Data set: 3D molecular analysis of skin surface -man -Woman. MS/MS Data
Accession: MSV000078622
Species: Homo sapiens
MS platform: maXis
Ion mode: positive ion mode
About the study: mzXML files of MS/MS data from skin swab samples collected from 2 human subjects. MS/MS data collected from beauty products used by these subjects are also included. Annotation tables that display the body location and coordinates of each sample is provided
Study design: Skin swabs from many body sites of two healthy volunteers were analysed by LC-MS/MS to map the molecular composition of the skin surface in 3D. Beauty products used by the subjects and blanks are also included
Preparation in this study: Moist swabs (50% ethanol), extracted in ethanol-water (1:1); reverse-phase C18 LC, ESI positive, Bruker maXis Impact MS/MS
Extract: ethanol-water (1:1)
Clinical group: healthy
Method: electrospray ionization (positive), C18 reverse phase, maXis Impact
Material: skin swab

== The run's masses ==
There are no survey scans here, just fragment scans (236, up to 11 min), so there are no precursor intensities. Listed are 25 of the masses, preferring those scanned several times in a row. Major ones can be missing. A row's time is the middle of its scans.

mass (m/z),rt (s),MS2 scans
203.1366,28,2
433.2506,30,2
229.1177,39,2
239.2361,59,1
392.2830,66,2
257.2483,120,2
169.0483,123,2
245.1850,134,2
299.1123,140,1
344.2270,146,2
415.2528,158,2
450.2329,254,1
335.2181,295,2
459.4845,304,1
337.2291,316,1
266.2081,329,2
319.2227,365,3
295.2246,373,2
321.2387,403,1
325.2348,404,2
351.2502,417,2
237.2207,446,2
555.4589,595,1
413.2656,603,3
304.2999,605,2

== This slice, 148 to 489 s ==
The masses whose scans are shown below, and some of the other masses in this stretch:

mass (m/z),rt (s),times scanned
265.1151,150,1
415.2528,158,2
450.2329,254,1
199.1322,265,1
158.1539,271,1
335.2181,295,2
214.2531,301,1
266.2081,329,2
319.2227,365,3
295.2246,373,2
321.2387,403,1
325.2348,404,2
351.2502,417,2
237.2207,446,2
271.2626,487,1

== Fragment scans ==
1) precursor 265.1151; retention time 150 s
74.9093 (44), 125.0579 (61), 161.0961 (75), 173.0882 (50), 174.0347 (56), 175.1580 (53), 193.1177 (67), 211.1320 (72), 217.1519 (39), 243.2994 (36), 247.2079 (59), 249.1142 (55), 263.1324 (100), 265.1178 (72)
Tentative composition C11H18N2NaO4+. This ion alone may not settle the call. Much of the strong signal is not assigned to this ion.

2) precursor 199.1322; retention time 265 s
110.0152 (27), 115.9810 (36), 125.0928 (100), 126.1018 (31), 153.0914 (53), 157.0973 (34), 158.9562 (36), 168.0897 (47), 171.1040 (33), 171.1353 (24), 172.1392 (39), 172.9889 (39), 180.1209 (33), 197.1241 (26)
Tentative composition C11H19O3+. A better scan would help confirm this. Much of the strong signal is not assigned to this ion.

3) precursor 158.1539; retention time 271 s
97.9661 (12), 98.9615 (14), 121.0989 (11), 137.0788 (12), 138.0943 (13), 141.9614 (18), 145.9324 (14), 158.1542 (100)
Tentative composition C9H20NO+.

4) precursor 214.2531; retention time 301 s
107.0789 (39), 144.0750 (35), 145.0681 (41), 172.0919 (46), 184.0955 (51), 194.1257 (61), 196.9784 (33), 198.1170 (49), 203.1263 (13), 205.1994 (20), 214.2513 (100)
Tentative composition C14H32N+. Much of the strong signal is not assigned to this ion.

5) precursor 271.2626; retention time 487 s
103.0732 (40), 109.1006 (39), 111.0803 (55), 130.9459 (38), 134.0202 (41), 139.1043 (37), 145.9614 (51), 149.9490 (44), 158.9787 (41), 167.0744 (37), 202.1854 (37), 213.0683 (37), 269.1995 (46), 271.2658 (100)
Tentative composition C17H35O2+. Much of the strong signal is not assigned to this ion.

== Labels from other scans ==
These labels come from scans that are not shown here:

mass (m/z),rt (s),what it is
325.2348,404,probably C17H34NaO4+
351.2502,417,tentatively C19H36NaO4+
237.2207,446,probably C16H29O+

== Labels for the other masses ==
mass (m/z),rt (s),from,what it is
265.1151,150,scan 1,tentatively C11H18N2NaO4+ (the spectrum may be mixed)
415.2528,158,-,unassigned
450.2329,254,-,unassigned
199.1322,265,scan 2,tentatively C11H19O3+ (the spectrum may be mixed)
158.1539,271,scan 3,tentatively C9H20NO+
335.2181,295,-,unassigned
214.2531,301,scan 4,tentatively C14H32N+ (the spectrum may be mixed)
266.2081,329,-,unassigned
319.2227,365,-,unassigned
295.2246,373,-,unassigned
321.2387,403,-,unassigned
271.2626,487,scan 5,tentatively C17H35O2+ (the spectrum may be mixed)